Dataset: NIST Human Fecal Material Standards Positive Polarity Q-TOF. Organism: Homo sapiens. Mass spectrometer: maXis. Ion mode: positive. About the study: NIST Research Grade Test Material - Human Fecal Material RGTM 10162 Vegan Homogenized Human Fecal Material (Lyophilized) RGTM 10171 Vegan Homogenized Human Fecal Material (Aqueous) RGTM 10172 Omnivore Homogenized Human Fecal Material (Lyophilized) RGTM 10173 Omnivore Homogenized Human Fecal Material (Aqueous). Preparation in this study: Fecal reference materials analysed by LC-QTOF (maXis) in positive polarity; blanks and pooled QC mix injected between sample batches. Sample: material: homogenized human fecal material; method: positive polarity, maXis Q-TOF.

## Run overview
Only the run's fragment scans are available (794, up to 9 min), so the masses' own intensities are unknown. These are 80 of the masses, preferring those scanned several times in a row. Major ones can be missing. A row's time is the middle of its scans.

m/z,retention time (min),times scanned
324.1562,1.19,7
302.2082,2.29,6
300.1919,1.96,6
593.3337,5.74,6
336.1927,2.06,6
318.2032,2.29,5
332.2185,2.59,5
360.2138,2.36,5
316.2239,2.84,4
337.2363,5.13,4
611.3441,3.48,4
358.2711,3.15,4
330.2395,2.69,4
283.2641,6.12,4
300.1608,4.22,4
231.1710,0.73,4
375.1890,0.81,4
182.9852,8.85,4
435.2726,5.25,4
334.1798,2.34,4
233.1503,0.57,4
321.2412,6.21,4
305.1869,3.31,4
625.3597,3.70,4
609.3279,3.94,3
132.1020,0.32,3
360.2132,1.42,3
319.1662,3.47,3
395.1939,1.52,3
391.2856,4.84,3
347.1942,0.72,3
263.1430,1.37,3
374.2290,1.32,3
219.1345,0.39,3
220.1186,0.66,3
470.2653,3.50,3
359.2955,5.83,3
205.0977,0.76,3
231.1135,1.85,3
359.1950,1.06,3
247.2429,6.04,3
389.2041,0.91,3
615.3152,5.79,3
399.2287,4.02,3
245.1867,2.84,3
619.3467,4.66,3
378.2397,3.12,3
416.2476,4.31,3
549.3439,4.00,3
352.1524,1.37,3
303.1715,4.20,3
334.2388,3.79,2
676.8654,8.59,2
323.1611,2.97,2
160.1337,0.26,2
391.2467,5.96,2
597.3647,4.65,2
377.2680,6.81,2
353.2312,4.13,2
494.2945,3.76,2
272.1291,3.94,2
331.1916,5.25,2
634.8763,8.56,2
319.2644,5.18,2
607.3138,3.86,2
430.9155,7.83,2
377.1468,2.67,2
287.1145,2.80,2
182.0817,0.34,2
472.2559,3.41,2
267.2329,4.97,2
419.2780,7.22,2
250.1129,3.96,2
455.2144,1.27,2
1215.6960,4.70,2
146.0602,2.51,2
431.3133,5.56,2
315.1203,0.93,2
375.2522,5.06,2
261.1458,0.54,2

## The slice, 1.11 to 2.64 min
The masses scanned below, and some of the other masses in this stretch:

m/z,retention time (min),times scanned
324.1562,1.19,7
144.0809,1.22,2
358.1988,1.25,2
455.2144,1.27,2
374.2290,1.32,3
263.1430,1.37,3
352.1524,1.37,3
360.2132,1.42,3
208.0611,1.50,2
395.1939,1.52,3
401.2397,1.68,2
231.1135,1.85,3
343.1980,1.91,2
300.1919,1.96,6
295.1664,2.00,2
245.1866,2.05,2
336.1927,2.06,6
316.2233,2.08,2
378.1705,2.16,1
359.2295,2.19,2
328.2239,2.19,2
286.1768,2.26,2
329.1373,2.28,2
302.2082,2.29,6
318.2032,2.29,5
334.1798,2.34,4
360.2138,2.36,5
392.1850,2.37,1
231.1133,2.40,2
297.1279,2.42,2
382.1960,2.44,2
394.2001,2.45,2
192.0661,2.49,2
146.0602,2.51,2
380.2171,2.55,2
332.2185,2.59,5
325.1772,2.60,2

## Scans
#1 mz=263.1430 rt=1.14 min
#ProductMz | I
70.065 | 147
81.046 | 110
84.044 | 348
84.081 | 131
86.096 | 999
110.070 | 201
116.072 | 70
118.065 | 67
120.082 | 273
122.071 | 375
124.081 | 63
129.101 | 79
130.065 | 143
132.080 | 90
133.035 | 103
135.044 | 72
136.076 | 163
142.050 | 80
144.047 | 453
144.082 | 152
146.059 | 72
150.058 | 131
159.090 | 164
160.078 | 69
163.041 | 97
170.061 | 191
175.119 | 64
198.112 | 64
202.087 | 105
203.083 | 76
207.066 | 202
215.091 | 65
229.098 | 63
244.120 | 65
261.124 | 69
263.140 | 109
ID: Best ion formula, uncertain: C11H23N2O3S+. The call may need more than this one scan.
Peak assignments:
  70.065 C4H8N+
  81.046 C4H5N2+
  84.044 C4H6NO+
  84.081 C5H10N+
  86.096 C5H12N+
  118.065 C8H8N+
  130.065 C9H8N+
  132.080 C9H10N+
  135.044 C8H7O2+
  136.076 C8H10NO+
  142.050 C6H8NO3+
  144.047 C6H10NOS+
  144.082 C10H10N+
  150.058 C5H12NO2S+
  198.112 C10H16NO3+
  263.140 C11H23N2O3S+ precursor
Possible structures for C11H22N2O3S [M+H]+ (probability):
  Leu-met, CSCCC(NC(=O)C(N)CC(C)C)C(=O)O: 23%
  H-Ile-Met-OH, CCC(C)C(N)C(=O)NC(CCSC)C(=O)O: 4%
  something else: 73%

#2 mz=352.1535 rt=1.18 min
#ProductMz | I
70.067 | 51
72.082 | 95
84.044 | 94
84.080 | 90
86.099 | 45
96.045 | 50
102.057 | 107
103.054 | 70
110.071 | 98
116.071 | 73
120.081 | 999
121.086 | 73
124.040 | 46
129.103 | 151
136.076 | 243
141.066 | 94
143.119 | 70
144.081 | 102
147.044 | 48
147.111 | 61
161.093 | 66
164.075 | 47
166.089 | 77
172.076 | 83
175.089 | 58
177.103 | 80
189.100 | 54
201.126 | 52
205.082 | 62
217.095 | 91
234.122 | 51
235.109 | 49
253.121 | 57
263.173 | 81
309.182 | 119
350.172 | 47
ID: Fragments with one fitting formula: 144.081 C10H10N+, 143.119 C7H15N2O+, 141.066 C6H9N2O2+, 136.076 C8H10NO+, 129.103 C6H13N2O+, 116.071 C5H10NO2+, 110.071 C5H8N3+, 103.054 C8H7+, 84.080 C5H10N+, 84.044 C4H6NO+. Commonly read as 136.076 (tyrosine immonium), though other structures fit.

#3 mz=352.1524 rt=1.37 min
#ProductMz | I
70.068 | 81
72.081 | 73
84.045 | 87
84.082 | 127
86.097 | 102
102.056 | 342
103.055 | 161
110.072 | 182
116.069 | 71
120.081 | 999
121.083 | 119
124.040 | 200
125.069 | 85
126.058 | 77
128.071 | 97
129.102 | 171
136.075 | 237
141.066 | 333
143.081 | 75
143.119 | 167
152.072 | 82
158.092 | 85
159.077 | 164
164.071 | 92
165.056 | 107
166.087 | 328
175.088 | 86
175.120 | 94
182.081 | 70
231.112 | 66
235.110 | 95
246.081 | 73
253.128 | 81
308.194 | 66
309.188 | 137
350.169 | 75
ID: Best ion formula, uncertain: C16H22N3O6+. The call may need more than this one scan.
Peak assignments:
  72.081 C4H10N+
  84.045 C4H6NO+
  84.082 C5H10N+
  86.097 C5H12N+
  102.056 C4H8NO2+
  103.055 C8H7+
  110.072 C5H8N3+
  124.040 C6H6NO2+
  128.071 C6H10NO2+
  129.102 C6H13N2O+
  141.066 C6H9N2O2+
  143.081 C6H11N2O2+
  143.119 C7H15N2O+
  152.072 C8H10NO2+
  158.092 C6H12N3O2+
  159.077 C6H11N2O3+
  164.071 C9H10NO2+
  166.087 C9H12NO2+
  182.081 C9H12NO3+
Possible structures for C16H21N3O6 [M+H]+ (probability):
  Phe-Glu-Gly, NC(Cc1ccccc1)C(=O)NC(CCC(=O)O)C(=O)NCC(=O)O: 34%
  something else: 66%

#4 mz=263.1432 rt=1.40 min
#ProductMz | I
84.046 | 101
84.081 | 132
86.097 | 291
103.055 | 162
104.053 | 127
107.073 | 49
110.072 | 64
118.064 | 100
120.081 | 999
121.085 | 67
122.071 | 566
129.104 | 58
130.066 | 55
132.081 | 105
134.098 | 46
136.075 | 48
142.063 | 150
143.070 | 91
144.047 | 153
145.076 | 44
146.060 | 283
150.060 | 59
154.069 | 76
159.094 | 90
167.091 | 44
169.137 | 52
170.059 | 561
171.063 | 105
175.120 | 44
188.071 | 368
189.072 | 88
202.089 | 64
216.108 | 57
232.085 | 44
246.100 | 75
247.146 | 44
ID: Fragments with one fitting formula: 103.055 C8H7+, 86.097 C5H12N+, 84.081 C5H10N+. Commonly read as 86.097 (leucine or isoleucine immonium), though other structures fit.

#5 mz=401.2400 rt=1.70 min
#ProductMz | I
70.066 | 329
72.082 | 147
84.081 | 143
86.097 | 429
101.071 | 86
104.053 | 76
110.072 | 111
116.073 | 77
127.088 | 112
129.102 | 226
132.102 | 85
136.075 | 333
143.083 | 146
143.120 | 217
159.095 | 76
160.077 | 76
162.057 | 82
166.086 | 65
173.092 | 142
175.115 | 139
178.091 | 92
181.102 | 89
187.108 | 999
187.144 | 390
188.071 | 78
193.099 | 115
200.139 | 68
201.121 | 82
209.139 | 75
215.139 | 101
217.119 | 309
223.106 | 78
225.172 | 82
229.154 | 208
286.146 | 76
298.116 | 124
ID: C18H33N4O6+; most likely C18H32N4O6 as [M+H]+. No structure assigned.
Peak assignments:
  70.066 C4H8N+
  84.081 C5H10N+
  86.097 C5H12N+
  101.071 C4H9N2O+
  110.072 C5H8N3+
  127.088 C6H11N2O+
  129.102 C6H13N2O+
  132.102 C6H14NO2+
  136.075 C6H8N4+•
  166.086 C9H12NO2+
  173.092 C7H13N2O3+
  181.102 C14H13+
  187.108 C8H15N2O3+
  187.144 C9H19N2O2+
  188.071 C11H10NO2+
  200.139 C9H18N3O2+
  209.139 C9H21O5+
  215.139 C10H19N2O3+
  217.119 C9H17N2O4+
  225.172 C11H21N4O+
  229.154 C11H21N2O3+
  298.116 C13H18N2O6+•

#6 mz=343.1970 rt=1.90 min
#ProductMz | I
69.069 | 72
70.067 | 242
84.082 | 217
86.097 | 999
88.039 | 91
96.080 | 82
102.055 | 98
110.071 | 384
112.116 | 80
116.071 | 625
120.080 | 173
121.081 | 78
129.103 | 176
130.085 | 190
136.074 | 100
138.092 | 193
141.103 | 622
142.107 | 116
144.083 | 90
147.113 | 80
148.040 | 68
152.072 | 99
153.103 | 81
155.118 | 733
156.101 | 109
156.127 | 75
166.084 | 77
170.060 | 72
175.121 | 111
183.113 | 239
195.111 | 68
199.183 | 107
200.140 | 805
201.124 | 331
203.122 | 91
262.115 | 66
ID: C15H27N4O5+; most likely C15H26N4O5 as [M+H]+. No structure assigned. Class: Carboxylic acids and derivatives.
Peak assignments:
  69.069 C5H9+
  84.082 C5H10N+
  86.097 C5H12N+
  88.039 C3H6NO2+
  96.080 C6H10N+
  102.055 C4H8NO2+
  110.071 C5H8N3+
  116.071 C5H10NO2+
  129.103 C6H13N2O+
  138.092 C8H12NO+
  141.103 C7H13N2O+
  147.113 C6H15N2O2+
  148.040 C8H6NO2+
  153.103 C8H13N2O+
  155.118 C8H15N2O+
  156.101 C8H14NO2+
  170.060 C11H8NO+
  183.113 C9H15N2O2+
  200.140 C9H18N3O2+
  201.124 C9H17N2O3+
Possible structures for C15H26N4O5 [M+H]+ (probability):
  Asn-Ile-Pro, CCC(C)C(NC(=O)C(N)CC(N)=O)C(=O)N1CCCC1C(=O)O: 14%
  Asn-Leu-Pro, CC(C)CC(NC(=O)C(N)CC(N)=O)C(=O)N1CCCC1C(=O)O: 4%
  something else: 82%

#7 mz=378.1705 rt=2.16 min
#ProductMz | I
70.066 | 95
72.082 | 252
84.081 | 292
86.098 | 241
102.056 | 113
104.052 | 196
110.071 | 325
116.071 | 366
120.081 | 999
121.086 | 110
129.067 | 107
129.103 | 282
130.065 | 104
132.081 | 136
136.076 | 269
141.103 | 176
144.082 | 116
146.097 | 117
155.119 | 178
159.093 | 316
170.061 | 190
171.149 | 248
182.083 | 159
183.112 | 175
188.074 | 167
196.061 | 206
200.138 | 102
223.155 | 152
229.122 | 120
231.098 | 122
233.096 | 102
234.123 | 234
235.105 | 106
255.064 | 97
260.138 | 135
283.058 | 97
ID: Fragments with one fitting formula: 171.149 C9H19N2O+, 159.093 C10H11N2+, 155.119 C8H15N2O+, 146.097 C10H12N+, 141.103 C7H13N2O+, 136.076 C8H10NO+, 132.081 C9H10N+, 130.065 C9H8N+, 129.103 C6H13N2O+, 116.071 C5H10NO2+, 110.071 C5H8N3+, 102.056 C4H8NO2+, 84.081 C5H10N+. Commonly read as 159.093 (tryptophan immonium), 136.076 (tyrosine immonium), 110.071 (histidine immonium), though other structures fit. Ranked ion formulas (unconfirmed): C15H28N3O6S+ 0.33.

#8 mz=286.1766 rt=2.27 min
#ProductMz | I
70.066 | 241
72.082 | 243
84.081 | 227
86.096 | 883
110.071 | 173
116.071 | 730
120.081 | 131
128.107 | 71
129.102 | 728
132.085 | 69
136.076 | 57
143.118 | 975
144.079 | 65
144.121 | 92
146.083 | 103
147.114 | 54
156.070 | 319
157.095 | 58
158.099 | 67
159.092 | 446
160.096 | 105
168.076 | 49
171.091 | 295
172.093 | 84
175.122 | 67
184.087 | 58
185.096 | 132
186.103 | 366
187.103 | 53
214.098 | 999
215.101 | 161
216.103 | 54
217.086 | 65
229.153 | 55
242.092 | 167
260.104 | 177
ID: C13H24N3O4+; most likely C13H23N3O4 as [M+H]+. No structure assigned.
Peak assignments:
  70.066 C4H8N+
  72.082 C4H10N+
  84.081 C5H10N+
  86.096 C5H12N+
  110.071 C5H8N3+
  116.071 C5H10NO2+
  128.107 C7H14NO+
  129.102 C6H13N2O+
  136.076 C8H10NO+
  143.118 C7H15N2O+
  147.114 C6H15N2O2+
  159.092 C10H11N2+
  168.076 C7H10N3O2+
  171.091 C11H11N2+
  184.087 C11H10N3+
  186.103 C11H12N3+

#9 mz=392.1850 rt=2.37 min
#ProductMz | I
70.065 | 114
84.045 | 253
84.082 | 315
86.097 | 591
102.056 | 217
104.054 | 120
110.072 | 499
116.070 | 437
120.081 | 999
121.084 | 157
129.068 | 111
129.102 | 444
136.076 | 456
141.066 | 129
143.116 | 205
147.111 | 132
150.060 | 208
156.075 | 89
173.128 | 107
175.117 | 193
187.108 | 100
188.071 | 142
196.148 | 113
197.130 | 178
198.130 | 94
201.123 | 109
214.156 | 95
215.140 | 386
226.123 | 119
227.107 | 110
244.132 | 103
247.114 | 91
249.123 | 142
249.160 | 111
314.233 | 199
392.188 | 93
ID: Fragments with one fitting formula: 141.066 C6H9N2O2+, 136.076 C8H10NO+, 129.102 C6H13N2O+, 116.070 C5H10NO2+, 110.072 C5H8N3+, 86.097 C5H12N+, 84.082 C5H10N+, 84.045 C4H6NO+, 70.065 C4H8N+. Commonly read as 136.076 (tyrosine immonium), 110.072 (histidine immonium), 86.097 (leucine or isoleucine immonium), though other structures fit.

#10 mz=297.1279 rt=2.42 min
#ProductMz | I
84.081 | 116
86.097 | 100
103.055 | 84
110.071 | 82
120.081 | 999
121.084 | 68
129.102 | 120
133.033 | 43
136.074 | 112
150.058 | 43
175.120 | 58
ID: Level 3: C14H20N2O3S | [M+H]+ | H-Phe-Met-OH or isomer | CSCCC(NC(=O)C(N)Cc1ccccc1)C(=O)O. Belongs to Carboxylic acids and derivatives.
Peak assignments:
  84.081 C5H10N+
  86.097 C5H12N+
  150.058 C5H12NO2S+

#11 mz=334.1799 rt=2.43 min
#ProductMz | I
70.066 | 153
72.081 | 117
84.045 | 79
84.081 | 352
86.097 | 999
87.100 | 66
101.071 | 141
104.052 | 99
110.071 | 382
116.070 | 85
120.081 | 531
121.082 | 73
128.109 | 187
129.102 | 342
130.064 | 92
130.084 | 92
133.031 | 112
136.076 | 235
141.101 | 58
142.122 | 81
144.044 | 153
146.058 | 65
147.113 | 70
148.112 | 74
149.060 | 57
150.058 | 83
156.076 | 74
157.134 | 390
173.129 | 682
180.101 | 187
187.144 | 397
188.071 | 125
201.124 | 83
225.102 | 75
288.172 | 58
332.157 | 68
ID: C14H28N3O4S+; most likely C14H27N3O4S as [M+H]+. No structure assigned. This scan alone may not settle the call.
Peak assignments:
  70.066 C4H8N+
  72.081 C4H10N+
  84.045 C4H6NO+
  84.081 C5H10N+
  86.097 C5H12N+
  101.071 C4H9N2O+
  110.071 C5H8N3+
  116.070 C5H10NO2+
  129.102 C6H13N2O+
  130.064 C9H8N+
  133.031 C5H9O2S+
  136.076 C8H10NO+
  142.122 C8H16NO+
  144.044 C9H6NO+
  147.113 C6H15N2O2+
  148.112 C10H14N+
  149.060 C9H9O2+
  150.058 C5H12NO2S+
  156.076 C6H10N3O2+
  157.134 C8H17N2O+
  173.129 C8H17N2O2+
  187.144 C9H19N2O2+
  201.124 C9H17N2O3+

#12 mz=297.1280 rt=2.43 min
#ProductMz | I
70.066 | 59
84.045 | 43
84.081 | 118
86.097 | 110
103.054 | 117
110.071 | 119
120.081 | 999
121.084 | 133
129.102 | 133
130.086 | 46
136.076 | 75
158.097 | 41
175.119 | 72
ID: Tentatively H-Phe-Met-OH, CSCCC(NC(=O)C(N)Cc1ccccc1)C(=O)O or a related isomer (C14H20N2O3S, [M+H]+). Class: Carboxylic acids and derivatives.
Peak assignments:
  70.066 C4H8N+
  84.045 C4H6NO+
  84.081 C5H10N+
  86.097 C5H12N+
  103.054 C8H7+
  129.102 C6H13N2O+
  130.086 C6H12NO2+
  136.076 C8H10NO+
  158.097 C11H12N+

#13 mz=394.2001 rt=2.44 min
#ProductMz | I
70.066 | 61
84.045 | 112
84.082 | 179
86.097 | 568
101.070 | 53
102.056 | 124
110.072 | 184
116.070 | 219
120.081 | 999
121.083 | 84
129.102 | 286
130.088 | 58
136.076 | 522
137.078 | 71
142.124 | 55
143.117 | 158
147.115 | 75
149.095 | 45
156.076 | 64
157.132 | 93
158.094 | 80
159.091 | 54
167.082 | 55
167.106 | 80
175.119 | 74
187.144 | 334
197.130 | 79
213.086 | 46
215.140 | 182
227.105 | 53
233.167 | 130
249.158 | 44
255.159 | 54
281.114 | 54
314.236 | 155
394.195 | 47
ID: Fragments with one fitting formula: 167.082 C8H11N2O2+, 136.076 C8H10NO+, 129.102 C6H13N2O+, 116.070 C5H10NO2+, 110.072 C5H8N3+, 102.056 C4H8NO2+, 86.097 C5H12N+, 84.045 C4H6NO+, 70.066 C4H8N+. Commonly read as 136.076 (tyrosine immonium), 110.072 (histidine immonium), 86.097 (leucine or isoleucine immonium), though other structures fit.

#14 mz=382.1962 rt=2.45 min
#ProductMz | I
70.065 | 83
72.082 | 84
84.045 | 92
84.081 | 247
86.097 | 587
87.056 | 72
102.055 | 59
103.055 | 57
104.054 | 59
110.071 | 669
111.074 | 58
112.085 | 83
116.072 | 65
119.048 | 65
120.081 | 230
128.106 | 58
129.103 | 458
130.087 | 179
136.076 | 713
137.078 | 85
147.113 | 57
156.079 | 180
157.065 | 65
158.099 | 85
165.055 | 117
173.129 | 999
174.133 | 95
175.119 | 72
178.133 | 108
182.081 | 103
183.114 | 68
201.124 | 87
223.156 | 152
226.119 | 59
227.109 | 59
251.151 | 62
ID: Tentatively Leu-Tyr-Ser, CC(C)CC(N)C(=O)NC(Cc1ccc(O)cc1)C(=O)NC(CO)C(=O)O or a related isomer (C18H27N3O6, [M+H]+).
Peak assignments:
  70.065 C4H8N+
  72.082 C4H10N+
  84.045 C4H6NO+
  84.081 C5H10N+
  86.097 C5H12N+
  87.056 C3H7N2O+
  102.055 C4H8NO2+
  103.055 C8H7+
  110.071 C5H8N3+
  129.103 C6H13N2O+
  130.087 C6H12NO2+
  136.076 C8H10NO+
  147.113 C6H15N2O2+
  157.065 C11H9O+
  165.055 C9H9O3+
  173.129 C8H17N2O2+
  182.081 C9H12NO3+
  201.124 C9H17N2O3+
  226.119 C10H16N3O3+

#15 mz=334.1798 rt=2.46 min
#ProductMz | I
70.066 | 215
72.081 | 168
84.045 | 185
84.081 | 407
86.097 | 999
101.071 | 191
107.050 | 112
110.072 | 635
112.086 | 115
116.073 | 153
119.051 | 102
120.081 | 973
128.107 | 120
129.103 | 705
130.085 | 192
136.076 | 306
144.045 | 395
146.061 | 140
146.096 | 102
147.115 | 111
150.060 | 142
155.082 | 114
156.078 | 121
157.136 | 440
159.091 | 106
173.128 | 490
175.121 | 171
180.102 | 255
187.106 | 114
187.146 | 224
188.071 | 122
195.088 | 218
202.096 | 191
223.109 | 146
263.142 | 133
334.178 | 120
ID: C14H28N3O4S+; most likely C14H27N3O4S as [M+H]+. No structure assigned. This scan alone may not settle the call.
Peak assignments:
  70.066 C4H8N+
  72.081 C4H10N+
  84.045 C4H6NO+
  84.081 C5H10N+
  86.097 C5H12N+
  101.071 C4H9N2O+
  107.050 C7H7O+
  110.072 C5H8N3+
  128.107 C7H14NO+
  129.103 C6H13N2O+
  136.076 C8H10NO+
  144.045 C9H6NO+
  146.061 C9H8NO+
  146.096 C10H12N+
  155.082 C7H11N2O2+
  156.078 C6H10N3O2+
  159.091 C10H11N2+
  173.128 C8H17N2O2+
  180.102 C10H14NO2+
  223.109 C11H15N2O3+
  263.142 C11H23N2O3S+ loss of C3H5NO
  334.178 C14H28N3O4S+ precursor

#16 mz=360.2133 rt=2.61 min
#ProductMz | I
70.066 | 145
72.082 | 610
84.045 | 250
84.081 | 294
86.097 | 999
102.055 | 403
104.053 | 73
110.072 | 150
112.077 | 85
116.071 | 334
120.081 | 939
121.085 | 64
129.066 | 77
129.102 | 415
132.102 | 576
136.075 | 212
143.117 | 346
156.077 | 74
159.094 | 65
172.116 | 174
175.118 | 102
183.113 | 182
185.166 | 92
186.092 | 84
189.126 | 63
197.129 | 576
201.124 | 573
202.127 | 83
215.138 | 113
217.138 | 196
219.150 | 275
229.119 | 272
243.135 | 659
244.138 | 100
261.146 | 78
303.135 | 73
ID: C16H30N3O6+; most likely C16H29N3O6 as [M+H]+. No structure assigned.
Peak assignments:
  72.082 C4H10N+
  84.045 C4H6NO+
  84.081 C5H10N+
  86.097 C5H12N+
  102.055 C4H8NO2+
  110.072 C5H8N3+
  112.077 C6H10NO+
  116.071 C5H10NO2+
  129.066 C5H9N2O2+
  129.102 C6H13N2O+
  132.102 C6H14NO2+
  136.075 C8H10NO+
  156.077 C6H10N3O2+
  183.113 C9H15N2O2+
  186.092 C12H12NO+
  197.129 C10H17N2O2+
  201.124 C9H17N2O3+
  219.150 C13H19N2O+
  229.119 C10H17N2O4+
  243.135 C11H19N2O4+
Possible structures for C16H29N3O6 [M+H]+ (probability):
  Val-Glu-Ile, CCC(C)C(NC(=O)C(CCC(=O)O)NC(=O)C(N)C(C)C)C(=O)O: 7%
  Glu-Val-Ile, CCC(C)C(NC(=O)C(NC(=O)C(N)CCC(=O)O)C(C)C)C(=O)O: 3%
  something else: 90%

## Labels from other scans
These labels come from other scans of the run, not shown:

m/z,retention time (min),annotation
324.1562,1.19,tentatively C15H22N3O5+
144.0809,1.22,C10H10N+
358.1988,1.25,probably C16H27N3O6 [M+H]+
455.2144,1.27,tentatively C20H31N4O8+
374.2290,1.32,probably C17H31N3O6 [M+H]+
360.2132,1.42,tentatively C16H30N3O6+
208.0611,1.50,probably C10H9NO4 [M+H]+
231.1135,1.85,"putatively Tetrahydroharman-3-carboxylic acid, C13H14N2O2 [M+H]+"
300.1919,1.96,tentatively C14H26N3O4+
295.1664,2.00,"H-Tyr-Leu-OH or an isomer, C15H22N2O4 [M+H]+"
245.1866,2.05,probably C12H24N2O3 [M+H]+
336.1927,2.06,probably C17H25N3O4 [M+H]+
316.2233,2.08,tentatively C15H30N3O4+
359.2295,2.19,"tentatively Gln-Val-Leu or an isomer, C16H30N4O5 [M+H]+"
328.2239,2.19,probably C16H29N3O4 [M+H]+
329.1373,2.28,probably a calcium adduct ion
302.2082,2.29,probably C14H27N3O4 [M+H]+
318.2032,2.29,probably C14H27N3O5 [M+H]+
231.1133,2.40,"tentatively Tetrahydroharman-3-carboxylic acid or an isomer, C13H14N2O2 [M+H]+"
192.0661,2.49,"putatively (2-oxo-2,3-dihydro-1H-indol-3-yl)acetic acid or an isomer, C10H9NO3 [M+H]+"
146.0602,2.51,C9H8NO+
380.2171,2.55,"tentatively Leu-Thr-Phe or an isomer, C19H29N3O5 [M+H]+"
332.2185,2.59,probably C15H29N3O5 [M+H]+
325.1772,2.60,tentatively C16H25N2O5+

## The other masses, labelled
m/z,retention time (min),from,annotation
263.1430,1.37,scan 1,tentatively C11H23N2O3S+
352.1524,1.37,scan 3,tentatively C16H22N3O6+
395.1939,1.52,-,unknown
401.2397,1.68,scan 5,probably C18H32N4O6 [M+H]+
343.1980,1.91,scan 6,probably C15H26N4O5 [M+H]+
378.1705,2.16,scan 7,unknown
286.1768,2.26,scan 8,probably C13H23N3O4 [M+H]+
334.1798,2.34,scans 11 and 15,probably C14H27N3O4S [M+H]+
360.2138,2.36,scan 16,probably C16H29N3O6 [M+H]+
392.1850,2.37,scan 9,unknown
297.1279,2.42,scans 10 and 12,"tentatively H-Phe-Met-OH or an isomer, C14H20N2O3S [M+H]+"
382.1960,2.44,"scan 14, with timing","tentatively Leu-Tyr-Ser or an isomer, C18H27N3O6 [M+H]+, though it may just be [M+Na]+ of the molecule that gives 360.2138 (C16H29N3O6)"
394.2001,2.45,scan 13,unknown